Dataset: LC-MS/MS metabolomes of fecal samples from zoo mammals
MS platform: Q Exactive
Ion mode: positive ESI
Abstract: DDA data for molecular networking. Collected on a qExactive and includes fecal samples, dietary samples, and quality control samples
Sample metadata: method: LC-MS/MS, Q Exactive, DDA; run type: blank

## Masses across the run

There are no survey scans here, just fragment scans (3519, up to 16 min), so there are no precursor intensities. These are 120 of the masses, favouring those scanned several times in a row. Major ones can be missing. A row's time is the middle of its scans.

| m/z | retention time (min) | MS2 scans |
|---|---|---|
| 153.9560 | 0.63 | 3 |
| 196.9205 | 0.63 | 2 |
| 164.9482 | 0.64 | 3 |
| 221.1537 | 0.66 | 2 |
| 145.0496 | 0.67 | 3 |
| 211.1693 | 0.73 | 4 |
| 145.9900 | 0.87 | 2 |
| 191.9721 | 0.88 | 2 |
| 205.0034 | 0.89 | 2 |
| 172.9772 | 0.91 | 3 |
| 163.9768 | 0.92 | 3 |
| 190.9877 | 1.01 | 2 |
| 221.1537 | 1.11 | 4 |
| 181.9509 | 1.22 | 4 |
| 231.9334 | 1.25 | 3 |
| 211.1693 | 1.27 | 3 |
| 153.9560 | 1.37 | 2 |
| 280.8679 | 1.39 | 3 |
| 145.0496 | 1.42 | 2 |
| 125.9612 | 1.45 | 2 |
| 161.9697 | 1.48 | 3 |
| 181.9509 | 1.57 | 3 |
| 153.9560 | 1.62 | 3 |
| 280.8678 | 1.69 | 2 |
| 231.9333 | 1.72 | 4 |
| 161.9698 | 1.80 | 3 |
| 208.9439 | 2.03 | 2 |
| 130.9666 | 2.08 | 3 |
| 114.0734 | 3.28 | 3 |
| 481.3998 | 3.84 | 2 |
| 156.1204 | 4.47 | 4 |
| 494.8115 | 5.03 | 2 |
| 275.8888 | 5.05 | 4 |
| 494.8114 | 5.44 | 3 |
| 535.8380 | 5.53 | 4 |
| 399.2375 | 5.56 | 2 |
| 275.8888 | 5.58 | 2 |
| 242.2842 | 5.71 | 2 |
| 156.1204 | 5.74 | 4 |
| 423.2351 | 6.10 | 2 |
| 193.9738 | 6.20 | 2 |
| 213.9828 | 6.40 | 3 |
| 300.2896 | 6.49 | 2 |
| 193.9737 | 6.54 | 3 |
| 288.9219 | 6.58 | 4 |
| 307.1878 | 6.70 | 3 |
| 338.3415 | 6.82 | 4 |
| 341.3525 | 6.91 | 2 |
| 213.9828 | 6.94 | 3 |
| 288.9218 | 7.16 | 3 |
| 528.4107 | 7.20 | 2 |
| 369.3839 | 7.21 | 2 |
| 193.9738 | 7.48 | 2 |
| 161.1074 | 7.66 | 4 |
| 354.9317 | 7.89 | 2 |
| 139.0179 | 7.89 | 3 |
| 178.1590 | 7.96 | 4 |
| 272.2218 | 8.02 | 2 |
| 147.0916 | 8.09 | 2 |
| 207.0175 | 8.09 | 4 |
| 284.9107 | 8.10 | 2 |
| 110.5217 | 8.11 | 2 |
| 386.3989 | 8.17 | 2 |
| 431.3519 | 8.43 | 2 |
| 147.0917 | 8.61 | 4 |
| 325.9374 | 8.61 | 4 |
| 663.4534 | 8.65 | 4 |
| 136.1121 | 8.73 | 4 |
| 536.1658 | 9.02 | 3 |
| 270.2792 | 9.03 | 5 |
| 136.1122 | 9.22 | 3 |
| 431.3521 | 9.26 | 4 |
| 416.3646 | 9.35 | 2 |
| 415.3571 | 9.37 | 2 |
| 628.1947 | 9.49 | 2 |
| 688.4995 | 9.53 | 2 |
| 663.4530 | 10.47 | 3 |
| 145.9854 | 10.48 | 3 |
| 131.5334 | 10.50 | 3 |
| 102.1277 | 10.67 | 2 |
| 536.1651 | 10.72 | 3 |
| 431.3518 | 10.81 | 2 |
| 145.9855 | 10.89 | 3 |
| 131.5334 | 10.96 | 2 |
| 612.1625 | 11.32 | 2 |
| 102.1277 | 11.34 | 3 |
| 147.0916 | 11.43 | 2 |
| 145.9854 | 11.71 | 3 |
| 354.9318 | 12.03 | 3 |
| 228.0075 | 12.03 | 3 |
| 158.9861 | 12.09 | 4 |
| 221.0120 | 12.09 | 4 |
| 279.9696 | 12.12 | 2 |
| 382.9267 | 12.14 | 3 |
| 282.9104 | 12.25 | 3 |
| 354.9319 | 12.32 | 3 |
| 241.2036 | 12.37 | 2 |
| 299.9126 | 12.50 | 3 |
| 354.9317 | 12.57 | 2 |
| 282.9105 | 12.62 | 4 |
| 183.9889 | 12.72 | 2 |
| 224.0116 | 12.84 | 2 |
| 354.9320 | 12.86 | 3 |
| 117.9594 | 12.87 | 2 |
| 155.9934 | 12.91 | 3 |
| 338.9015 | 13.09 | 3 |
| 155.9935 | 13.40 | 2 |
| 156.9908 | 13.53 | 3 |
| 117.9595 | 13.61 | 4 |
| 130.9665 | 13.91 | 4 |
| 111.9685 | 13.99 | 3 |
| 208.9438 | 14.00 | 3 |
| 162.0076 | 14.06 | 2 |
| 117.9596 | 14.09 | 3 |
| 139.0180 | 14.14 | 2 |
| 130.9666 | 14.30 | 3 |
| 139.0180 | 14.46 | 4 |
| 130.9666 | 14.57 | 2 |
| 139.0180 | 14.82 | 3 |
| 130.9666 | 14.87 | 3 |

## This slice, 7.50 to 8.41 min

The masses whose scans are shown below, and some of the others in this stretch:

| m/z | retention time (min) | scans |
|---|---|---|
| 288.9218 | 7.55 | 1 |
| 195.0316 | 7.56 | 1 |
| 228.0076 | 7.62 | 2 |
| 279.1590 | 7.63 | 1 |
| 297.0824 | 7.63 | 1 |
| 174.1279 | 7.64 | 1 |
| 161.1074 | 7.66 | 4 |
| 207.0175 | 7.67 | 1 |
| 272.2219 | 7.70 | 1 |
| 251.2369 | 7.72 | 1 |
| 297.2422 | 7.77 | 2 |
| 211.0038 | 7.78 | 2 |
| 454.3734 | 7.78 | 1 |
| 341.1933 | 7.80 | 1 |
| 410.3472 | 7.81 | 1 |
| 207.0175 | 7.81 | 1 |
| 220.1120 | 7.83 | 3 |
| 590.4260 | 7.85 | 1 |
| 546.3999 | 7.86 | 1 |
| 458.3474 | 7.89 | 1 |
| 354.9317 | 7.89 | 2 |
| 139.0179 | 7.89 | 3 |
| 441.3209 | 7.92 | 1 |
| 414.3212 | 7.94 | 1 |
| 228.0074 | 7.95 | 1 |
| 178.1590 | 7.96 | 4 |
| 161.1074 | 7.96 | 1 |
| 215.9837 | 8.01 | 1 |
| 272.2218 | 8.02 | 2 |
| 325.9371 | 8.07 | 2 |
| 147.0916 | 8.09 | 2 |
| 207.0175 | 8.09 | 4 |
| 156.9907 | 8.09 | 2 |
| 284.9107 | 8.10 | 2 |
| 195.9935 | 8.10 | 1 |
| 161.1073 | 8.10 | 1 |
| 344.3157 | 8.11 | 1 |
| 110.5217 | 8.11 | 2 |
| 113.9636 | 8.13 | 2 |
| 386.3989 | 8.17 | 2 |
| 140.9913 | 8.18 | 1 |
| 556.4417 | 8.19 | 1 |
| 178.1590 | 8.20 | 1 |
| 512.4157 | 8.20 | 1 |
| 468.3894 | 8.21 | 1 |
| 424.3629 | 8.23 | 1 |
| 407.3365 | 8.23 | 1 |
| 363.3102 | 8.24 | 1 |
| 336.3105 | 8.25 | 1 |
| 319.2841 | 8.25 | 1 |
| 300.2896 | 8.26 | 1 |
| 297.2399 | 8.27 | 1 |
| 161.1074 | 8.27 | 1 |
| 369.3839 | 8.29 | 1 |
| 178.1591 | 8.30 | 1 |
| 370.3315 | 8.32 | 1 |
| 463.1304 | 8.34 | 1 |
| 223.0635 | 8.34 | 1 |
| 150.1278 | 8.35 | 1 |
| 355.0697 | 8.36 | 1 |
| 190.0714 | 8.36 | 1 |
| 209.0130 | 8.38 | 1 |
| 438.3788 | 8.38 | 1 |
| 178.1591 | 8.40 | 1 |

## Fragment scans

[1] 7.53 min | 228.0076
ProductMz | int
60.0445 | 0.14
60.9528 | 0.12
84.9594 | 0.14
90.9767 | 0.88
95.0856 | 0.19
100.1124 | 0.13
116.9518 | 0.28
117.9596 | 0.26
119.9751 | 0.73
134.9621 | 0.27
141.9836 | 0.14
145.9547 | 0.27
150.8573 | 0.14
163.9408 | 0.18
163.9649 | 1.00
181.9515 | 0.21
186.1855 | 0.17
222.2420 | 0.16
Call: Reads as inorganic or metal-containing ion.

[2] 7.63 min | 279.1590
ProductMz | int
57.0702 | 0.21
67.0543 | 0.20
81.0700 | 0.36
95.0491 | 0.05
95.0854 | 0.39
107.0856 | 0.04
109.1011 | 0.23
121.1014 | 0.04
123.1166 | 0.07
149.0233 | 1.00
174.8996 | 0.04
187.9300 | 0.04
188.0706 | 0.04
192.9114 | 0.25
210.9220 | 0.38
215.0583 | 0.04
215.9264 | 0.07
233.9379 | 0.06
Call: C16H23O4+; most likely C16H22O4 as [M+H]+. No structure assigned. Likely class: Benzene and substituted derivatives.
Assigned peaks: 57.0702 C4H9+; 67.0543 C5H7+; 81.0700 C6H9+; 95.0491 C6H7O+; 95.0854 C7H11+; 107.0856 C8H11+; 109.1011 C8H13+; 121.1014 C9H13+; 123.1166 C9H15+; 149.0233 C8H5O3+

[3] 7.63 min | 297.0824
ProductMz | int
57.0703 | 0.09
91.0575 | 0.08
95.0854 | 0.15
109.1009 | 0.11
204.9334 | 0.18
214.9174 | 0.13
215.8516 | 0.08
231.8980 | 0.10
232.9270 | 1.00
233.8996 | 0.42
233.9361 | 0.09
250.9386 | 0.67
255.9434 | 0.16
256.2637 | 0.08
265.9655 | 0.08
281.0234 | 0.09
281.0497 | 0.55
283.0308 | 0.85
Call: No annotation.

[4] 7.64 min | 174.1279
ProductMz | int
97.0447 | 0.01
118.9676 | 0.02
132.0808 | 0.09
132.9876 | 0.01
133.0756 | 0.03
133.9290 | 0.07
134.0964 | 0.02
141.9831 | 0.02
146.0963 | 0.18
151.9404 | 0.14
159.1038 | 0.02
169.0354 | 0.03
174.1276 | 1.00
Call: Ion formula probably C12H16N+. This scan alone may not settle the call.

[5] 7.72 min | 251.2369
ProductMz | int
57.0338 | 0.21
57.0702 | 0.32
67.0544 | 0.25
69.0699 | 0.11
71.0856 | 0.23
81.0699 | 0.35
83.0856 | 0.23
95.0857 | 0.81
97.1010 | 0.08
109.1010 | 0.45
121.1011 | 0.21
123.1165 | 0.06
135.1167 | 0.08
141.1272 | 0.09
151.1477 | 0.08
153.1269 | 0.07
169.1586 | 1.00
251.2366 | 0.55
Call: The ion is C17H31O+. Likely class: Organooxygen compounds.
Assigned peaks: 57.0338 C3H5O+; 57.0702 C4H9+; 67.0544 C5H7+; 69.0699 C5H9+; 71.0856 C5H11+; 81.0699 C6H9+; 83.0856 C6H11+; 95.0857 C7H11+; 97.1010 C7H13+; 109.1010 C8H13+; 121.1011 C9H13+; 123.1165 C9H15+; 135.1167 C10H15+; 141.1272 C9H17O+; 151.1477 C11H19+; 153.1269 C10H17O+ (C7H14 lost); 169.1586 C11H21O+ (C6H10 lost); 251.2366 precursor

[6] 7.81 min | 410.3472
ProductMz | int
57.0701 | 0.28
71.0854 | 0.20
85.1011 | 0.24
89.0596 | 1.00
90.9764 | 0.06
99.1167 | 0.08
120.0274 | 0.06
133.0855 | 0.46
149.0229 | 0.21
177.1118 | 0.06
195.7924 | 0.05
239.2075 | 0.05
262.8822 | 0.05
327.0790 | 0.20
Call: [M+NH4]+ of C21H44O6; a weak lead is 2-[2-[2-[2-(2-undecoxyethoxy)ethoxy]ethoxy]ethoxy]ethanol, CCCCCCCCCCCOCCOCCOCCOCCOCCO or something close to it. Likely class: Organooxygen compounds.
Assigned peaks: 57.0701 C4H9+; 71.0854 C5H11+; 85.1011 C6H13+; 99.1167 C7H15+

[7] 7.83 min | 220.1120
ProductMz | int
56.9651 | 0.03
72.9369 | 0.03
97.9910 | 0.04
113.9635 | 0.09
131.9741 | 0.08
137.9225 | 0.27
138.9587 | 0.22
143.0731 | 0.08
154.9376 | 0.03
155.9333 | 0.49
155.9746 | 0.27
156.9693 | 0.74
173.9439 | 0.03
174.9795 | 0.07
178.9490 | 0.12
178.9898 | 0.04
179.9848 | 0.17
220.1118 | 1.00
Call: C16H14N+; most likely C16H13N as [M+H]+. No structure assigned. Much of the strong signal is not assigned to this ion.

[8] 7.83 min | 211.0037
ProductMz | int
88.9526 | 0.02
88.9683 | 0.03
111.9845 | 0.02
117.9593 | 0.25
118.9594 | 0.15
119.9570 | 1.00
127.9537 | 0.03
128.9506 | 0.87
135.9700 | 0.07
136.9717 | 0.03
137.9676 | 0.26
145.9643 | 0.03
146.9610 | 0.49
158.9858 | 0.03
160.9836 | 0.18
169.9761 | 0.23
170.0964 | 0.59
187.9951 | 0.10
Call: Reads as inorganic or metal-containing ion.

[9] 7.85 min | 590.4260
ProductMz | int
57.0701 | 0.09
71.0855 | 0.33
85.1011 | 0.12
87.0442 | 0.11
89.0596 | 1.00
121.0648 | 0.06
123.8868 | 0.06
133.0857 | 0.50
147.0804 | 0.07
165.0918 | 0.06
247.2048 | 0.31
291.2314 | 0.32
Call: C31H60NO9+; most likely C31H56O9 as [M+NH4]+. No structure assigned. Likely class: Phenol ethers.
Ranked candidates for C31H56O9 [M+NH4]+: 0.42 CCCCCCCCCc1ccc(OCCOCCOCCOCCOCCOCCOCCOCCO)cc1; 0.07 CCCCCCC(C)(C)c1ccc(OCCOCCOCCOCCOCCOCCOCCOCCO)cc1; 0.03 CCC(C)CCC(CC)c1ccc(OCCOCCOCCOCCOCCOCCOCCOCCO)cc1; 0.48 not listed
Assigned peaks: 57.0701 C4H9+; 71.0855 C5H11+; 85.1011 C6H13+; 87.0442 C4H7O2+; 121.0648 C8H9O+; 147.0804 C10H11O+; 165.0918 C10H13O2+; 247.2048 C17H27O+; 291.2314 C19H31O2+

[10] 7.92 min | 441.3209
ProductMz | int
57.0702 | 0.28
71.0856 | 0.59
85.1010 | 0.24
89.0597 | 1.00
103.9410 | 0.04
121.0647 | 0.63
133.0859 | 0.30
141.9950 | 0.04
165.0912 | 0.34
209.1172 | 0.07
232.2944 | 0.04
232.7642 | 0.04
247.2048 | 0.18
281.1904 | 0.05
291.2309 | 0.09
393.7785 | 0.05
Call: [M+H]+ of C25H44O6; a weak lead is CCCCCCCCCc1ccc(OCCOCCOCCOCCOCCO)cc1 or something close to it.
Ranked candidates for C25H44O6 [M+H]+: 0.28 CCCCCCCCCc1ccc(OCCOCCOCCOCCOCCO)cc1; 0.14 CCCCCCC(C)(C)c1ccc(OCCOCCOCCOCCOCCO)cc1; 0.58 not listed
Assigned peaks: 57.0702 C4H9+; 71.0856 C5H11+; 85.1010 C6H13+; 121.0647 C8H9O+; 165.0912 C10H13O2+; 209.1172 C12H17O3+; 247.2048 C17H27O+; 291.2309 C19H31O2+

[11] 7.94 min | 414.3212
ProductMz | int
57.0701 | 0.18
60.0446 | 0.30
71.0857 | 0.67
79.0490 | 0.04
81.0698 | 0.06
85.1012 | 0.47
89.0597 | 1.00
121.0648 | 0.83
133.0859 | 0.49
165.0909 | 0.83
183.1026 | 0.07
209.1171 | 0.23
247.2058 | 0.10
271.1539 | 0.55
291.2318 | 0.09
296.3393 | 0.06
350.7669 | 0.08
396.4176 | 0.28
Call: The ion is C23H44NO5+.
Assigned peaks: 57.0701 C4H9+; 71.0857 C5H11+; 81.0698 C6H9+; 85.1012 C6H13+; 121.0648 C8H9O+; 165.0909 C10H13O2+; 209.1171 C12H17O3+; 271.1539 C14H23O5+

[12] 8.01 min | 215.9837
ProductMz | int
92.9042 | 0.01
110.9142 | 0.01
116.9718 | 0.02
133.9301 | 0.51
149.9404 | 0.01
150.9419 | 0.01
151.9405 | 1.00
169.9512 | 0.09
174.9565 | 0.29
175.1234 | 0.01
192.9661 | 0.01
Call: Reads as inorganic or metal-containing ion.

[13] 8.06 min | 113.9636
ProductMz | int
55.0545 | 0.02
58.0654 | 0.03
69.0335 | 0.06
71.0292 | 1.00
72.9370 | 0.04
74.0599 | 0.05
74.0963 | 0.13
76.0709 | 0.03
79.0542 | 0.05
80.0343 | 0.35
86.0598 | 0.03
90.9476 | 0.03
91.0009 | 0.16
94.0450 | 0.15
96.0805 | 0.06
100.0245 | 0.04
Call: Not annotated.

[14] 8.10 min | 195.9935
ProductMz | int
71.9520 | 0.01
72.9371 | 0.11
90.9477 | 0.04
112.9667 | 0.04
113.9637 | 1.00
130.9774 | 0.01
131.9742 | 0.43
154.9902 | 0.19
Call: Reads as inorganic or metal-containing ion.

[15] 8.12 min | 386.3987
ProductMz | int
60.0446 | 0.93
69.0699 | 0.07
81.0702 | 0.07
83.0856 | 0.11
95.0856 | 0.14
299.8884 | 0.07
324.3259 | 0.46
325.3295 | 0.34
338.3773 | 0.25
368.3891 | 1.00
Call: C24H52NO2+; most likely C24H51NO2 as [M+H]+. No structure assigned.
Assigned peaks: 60.0446 C2H6NO+; 69.0699 C5H9+; 81.0702 C6H9+; 83.0856 C6H11+; 95.0856 C7H11+; 324.3259 C21H42NO+; 338.3773 C23H48N+ (CH4O2 lost); 368.3891 C24H50NO+ (H2O lost)

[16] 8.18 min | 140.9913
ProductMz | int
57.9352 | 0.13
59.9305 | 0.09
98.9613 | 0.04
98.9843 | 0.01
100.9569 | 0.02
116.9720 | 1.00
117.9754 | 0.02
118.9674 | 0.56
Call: Reads as inorganic or metal-containing ion.

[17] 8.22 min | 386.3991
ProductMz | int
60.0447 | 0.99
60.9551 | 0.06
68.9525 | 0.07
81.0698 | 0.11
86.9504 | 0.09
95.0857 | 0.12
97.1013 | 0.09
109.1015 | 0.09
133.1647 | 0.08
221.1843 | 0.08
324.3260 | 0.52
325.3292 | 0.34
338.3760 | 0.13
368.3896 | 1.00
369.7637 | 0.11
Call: C24H52NO2+; most likely C24H51NO2 as [M+H]+. No structure assigned.
Assigned peaks: 60.0447 C2H6NO+; 81.0698 C6H9+; 95.0857 C7H11+; 97.1013 C7H13+; 109.1015 C8H13+; 324.3260 C21H42NO+; 368.3896 C24H50NO+ (H2O lost)

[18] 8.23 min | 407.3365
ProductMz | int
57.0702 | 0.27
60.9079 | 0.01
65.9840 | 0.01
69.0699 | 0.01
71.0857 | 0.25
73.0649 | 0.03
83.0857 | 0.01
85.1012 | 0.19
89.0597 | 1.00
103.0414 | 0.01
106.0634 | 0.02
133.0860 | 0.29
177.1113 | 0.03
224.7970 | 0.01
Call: Level 2: Laureth-5 | C22H46O6 | [M+H]+ | CCCCCCCCCCCCOCCOCCOCCOCCOCCO Chain, branch and double-bond positions are not determined. Class: Organic oxygen compounds > Organooxygen compounds.
Assigned peaks: 57.0702 C4H9+; 69.0699 C5H9+; 71.0857 C5H11+; 73.0649 C4H9O+; 83.0857 C6H11+; 85.1012 C6H13+

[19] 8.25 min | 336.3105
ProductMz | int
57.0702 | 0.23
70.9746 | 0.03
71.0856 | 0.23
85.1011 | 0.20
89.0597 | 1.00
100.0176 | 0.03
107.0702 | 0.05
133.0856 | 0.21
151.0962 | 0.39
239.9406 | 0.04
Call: Likely Triethylene Glycol Monododecyl Ether, CCCCCCCCCCCCOCCOCCOCCO or a close isomer (C18H38O4, [M+NH4]+). Likely class: Organooxygen compounds.
Assigned peaks: 57.0702 C4H9+; 71.0856 C5H11+; 85.1011 C6H13+; 107.0702 C4H11O3+; 151.0962 C6H15O4+

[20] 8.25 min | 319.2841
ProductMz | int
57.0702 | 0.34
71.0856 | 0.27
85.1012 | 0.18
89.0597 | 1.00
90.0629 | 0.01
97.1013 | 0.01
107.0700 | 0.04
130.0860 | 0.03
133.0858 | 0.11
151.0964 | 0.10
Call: Comes out with scan 19, and the two masses fit one molecule, C18H38O4, as [M+NH4]+ there and [M+H]+ here. Neutral formula C18H38O4 ([M+H]+); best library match Triethylene Glycol Monododecyl Ether, SMILES CCCCCCCCCCCCOCCOCCOCCO. The spectrum does not place double bonds or branches.
Assigned peaks: 57.0702 C4H9+; 71.0856 C5H11+; 85.1012 C6H13+; 97.1013 C7H13+; 107.0700 C4H11O3+; 151.0964 C6H15O4+

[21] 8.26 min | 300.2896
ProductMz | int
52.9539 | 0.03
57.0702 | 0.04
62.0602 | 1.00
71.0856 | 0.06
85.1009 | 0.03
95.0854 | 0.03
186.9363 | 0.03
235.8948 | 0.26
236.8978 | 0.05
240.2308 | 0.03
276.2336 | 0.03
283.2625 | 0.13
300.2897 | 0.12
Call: [M+H]+ of NAE 16:0, C18H37NO2 (rule-based lipid annotation). The spectrum gives chain length, not branching or attachment site.
Assigned peaks: 57.0702 C4H9+; 62.0602 C2H8NO+; 71.0856 C5H11+; 283.2625 C18H35O2+ (NH3 lost); 300.2897 precursor

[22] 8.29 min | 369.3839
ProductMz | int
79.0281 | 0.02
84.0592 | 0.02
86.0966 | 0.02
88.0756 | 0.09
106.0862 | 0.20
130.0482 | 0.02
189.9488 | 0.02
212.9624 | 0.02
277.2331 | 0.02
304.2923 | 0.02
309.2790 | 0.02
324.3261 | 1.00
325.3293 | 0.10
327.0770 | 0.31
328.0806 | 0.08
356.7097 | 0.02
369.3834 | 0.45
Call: Mass differences fit C2H7N to 324.3261.

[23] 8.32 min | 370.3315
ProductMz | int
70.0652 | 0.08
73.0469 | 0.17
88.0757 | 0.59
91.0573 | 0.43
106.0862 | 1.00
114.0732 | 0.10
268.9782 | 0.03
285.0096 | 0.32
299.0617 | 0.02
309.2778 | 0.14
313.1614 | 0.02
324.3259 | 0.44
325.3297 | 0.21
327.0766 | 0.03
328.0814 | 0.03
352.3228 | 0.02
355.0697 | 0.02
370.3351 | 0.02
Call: A weak lead: FA 18:1 amide of diethanolamine, C22H43NO3, [M+H]+. This scan alone may not settle the call.
Assigned peaks: 70.0652 C4H8N+; 88.0757 C4H10NO+; 106.0862 C4H12NO2+; 309.2778 C20H37O2+ (C2H7NO lost); 324.3259 C21H42NO+ (CH2O2 lost); 370.3351 precursor

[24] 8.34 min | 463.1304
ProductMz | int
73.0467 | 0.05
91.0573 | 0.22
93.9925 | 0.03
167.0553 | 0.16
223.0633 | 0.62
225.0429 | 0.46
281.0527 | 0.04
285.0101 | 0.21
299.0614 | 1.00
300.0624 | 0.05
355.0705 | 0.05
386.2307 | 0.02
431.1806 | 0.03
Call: Reads as siloxane background ion.

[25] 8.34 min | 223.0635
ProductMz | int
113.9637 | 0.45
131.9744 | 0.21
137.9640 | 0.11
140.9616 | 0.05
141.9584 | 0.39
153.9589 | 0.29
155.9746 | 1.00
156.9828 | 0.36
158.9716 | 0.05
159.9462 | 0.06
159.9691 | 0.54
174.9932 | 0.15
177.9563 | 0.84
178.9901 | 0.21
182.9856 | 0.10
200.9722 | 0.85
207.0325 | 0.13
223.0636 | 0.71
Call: Reads as inorganic or metal-containing ion.

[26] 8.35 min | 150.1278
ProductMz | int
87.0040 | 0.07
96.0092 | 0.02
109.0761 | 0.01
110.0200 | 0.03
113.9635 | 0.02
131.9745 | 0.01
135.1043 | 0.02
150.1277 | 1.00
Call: Ion formula probably C10H16N+.

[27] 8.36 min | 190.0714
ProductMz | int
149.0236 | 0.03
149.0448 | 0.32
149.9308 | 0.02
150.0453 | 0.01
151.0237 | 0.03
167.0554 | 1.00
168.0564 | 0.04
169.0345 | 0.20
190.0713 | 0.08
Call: Reads as siloxane background ion.

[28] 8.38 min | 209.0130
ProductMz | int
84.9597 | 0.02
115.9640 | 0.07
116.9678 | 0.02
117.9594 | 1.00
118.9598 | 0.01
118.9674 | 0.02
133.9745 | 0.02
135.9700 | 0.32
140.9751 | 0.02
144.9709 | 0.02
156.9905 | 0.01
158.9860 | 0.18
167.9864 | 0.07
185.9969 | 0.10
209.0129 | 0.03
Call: Reads as inorganic or metal-containing ion.

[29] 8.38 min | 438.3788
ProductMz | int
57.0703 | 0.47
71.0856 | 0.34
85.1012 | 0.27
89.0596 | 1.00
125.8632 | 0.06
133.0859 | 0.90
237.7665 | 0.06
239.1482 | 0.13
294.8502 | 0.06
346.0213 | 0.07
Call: C23H52NO6+; most likely C23H48O6 as [M+NH4]+. No structure assigned. Likely class: Organooxygen compounds.
Assigned peaks: 57.0703 C4H9+; 71.0856 C5H11+; 85.1012 C6H13+; 239.1482 C10H23O6+

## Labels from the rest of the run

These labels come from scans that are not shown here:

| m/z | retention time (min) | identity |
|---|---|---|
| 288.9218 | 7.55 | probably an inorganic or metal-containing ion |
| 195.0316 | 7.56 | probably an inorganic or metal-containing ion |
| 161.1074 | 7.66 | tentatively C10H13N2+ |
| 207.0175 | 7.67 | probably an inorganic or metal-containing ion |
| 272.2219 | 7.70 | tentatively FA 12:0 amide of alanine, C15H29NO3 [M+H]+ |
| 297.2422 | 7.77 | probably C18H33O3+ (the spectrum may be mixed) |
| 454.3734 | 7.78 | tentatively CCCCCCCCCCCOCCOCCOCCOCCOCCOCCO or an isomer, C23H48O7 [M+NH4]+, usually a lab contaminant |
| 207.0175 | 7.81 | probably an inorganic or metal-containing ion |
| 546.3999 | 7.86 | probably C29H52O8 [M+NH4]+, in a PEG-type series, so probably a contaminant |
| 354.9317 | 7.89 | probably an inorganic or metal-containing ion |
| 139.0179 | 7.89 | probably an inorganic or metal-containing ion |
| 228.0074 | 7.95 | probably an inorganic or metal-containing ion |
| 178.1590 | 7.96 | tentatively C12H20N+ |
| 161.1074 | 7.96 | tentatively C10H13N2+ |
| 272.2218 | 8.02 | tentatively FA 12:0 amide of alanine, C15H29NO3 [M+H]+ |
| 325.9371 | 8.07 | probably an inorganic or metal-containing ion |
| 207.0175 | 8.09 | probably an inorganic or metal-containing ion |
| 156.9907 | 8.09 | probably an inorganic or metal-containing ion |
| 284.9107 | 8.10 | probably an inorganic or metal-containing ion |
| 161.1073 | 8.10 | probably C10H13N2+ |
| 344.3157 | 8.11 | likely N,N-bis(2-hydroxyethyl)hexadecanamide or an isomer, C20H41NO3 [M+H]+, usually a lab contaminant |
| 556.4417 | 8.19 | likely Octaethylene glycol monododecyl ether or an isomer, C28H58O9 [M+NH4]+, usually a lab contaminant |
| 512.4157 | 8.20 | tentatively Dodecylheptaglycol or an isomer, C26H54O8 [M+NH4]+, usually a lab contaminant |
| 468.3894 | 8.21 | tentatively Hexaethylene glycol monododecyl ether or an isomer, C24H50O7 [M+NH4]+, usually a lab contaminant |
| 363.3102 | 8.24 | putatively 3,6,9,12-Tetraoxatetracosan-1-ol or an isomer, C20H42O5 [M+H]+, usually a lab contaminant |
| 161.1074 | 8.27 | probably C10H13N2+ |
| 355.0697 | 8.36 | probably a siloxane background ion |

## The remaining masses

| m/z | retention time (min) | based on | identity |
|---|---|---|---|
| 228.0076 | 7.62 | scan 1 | probably an inorganic or metal-containing ion |
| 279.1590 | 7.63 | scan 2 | probably C16H22O4 [M+H]+ |
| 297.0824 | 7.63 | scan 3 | unlabelled |
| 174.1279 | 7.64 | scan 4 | tentatively C12H16N+ |
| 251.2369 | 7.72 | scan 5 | C17H31O+ |
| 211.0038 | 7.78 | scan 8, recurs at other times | probably an inorganic or metal-containing ion (perhaps background, or a peak's tail) |
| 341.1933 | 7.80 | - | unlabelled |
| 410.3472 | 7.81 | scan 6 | tentatively 2-[2-[2-[2-(2-undecoxyethoxy)ethoxy]ethoxy]ethoxy]ethanol or an isomer, C21H44O6 [M+NH4]+, usually a lab contaminant |
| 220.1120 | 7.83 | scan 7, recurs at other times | probably C16H13N [M+H]+ (the spectrum may be mixed) (perhaps background, or a peak's tail) |
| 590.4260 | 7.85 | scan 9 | probably C31H56O9 [M+NH4]+, in a PEG-type series, so probably a contaminant |
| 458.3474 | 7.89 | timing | probably [M+NH4]+ of the molecule that gives 441.3209 (tentatively CCCCCCCCCc1ccc(OCCOCCOCCOCCOCCO)cc1 or an isomer), usually a lab contaminant |
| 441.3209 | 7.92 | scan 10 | tentatively CCCCCCCCCc1ccc(OCCOCCOCCOCCOCCO)cc1 or an isomer, C25H44O6 [M+H]+, usually a lab contaminant |
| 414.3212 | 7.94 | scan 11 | C23H44NO5+, in a PEG-type series, so probably a contaminant |
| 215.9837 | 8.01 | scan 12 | probably an inorganic or metal-containing ion |
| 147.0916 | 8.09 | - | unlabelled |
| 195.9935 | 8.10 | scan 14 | probably an inorganic or metal-containing ion |
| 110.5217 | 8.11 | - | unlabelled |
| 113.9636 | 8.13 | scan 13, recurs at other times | unlabelled (perhaps background, or a peak's tail) |
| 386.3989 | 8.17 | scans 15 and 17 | probably C24H51NO2 [M+H]+ |
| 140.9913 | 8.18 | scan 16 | probably an inorganic or metal-containing ion |
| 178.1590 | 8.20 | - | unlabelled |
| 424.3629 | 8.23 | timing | probably [M+NH4]+ of the molecule that gives 407.3365 (putatively Laureth-5 or an isomer), usually a lab contaminant |
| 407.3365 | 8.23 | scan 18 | putatively Laureth-5 or an isomer, C22H46O6 [M+H]+, usually a lab contaminant |
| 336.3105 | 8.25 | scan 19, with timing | probably [M+NH4]+ of the molecule that gives 319.2841 (putatively Triethylene Glycol Monododecyl Ether or an isomer), usually a lab contaminant |
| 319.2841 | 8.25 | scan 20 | putatively Triethylene Glycol Monododecyl Ether or an isomer, C18H38O4 [M+H]+, usually a lab contaminant |
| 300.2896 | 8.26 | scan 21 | NAE 16:0, C18H37NO2 [M+H]+ |
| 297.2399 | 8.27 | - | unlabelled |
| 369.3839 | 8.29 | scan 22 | unlabelled |
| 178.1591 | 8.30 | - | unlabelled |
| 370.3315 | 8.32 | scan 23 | tentatively FA 18:1 amide of diethanolamine, C22H43NO3 [M+H]+, usually a lab contaminant |
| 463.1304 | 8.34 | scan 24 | probably a siloxane background ion |
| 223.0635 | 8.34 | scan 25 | probably an inorganic or metal-containing ion |
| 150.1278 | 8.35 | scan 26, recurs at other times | tentatively C10H16N+ (perhaps background, or a peak's tail) |
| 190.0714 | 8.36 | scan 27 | probably a siloxane background ion |
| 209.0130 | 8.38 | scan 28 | probably an inorganic or metal-containing ion |
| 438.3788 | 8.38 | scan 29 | probably C23H48O6 [M+NH4]+ |
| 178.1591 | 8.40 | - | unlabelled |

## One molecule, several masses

- At 7.92 min, 2 masses probably come from one molecule, tentatively CCCCCCCCCc1ccc(OCCOCCOCCOCCOCCO)cc1 or an isomer (C25H44O6), usually a lab contaminant: 441.3209 [M+H]+ and 458.3474 [M+NH4]+.
- At 8.23 min, 2 masses probably come from one molecule, putatively Laureth-5 or an isomer (C22H46O6), usually a lab contaminant: 407.3365 [M+H]+ and 424.3629 [M+NH4]+.
- At 8.25 min, 2 masses probably come from one molecule, putatively Triethylene Glycol Monododecyl Ether or an isomer (C18H38O4), usually a lab contaminant: 319.2841 [M+H]+ and 336.3105 [M+NH4]+.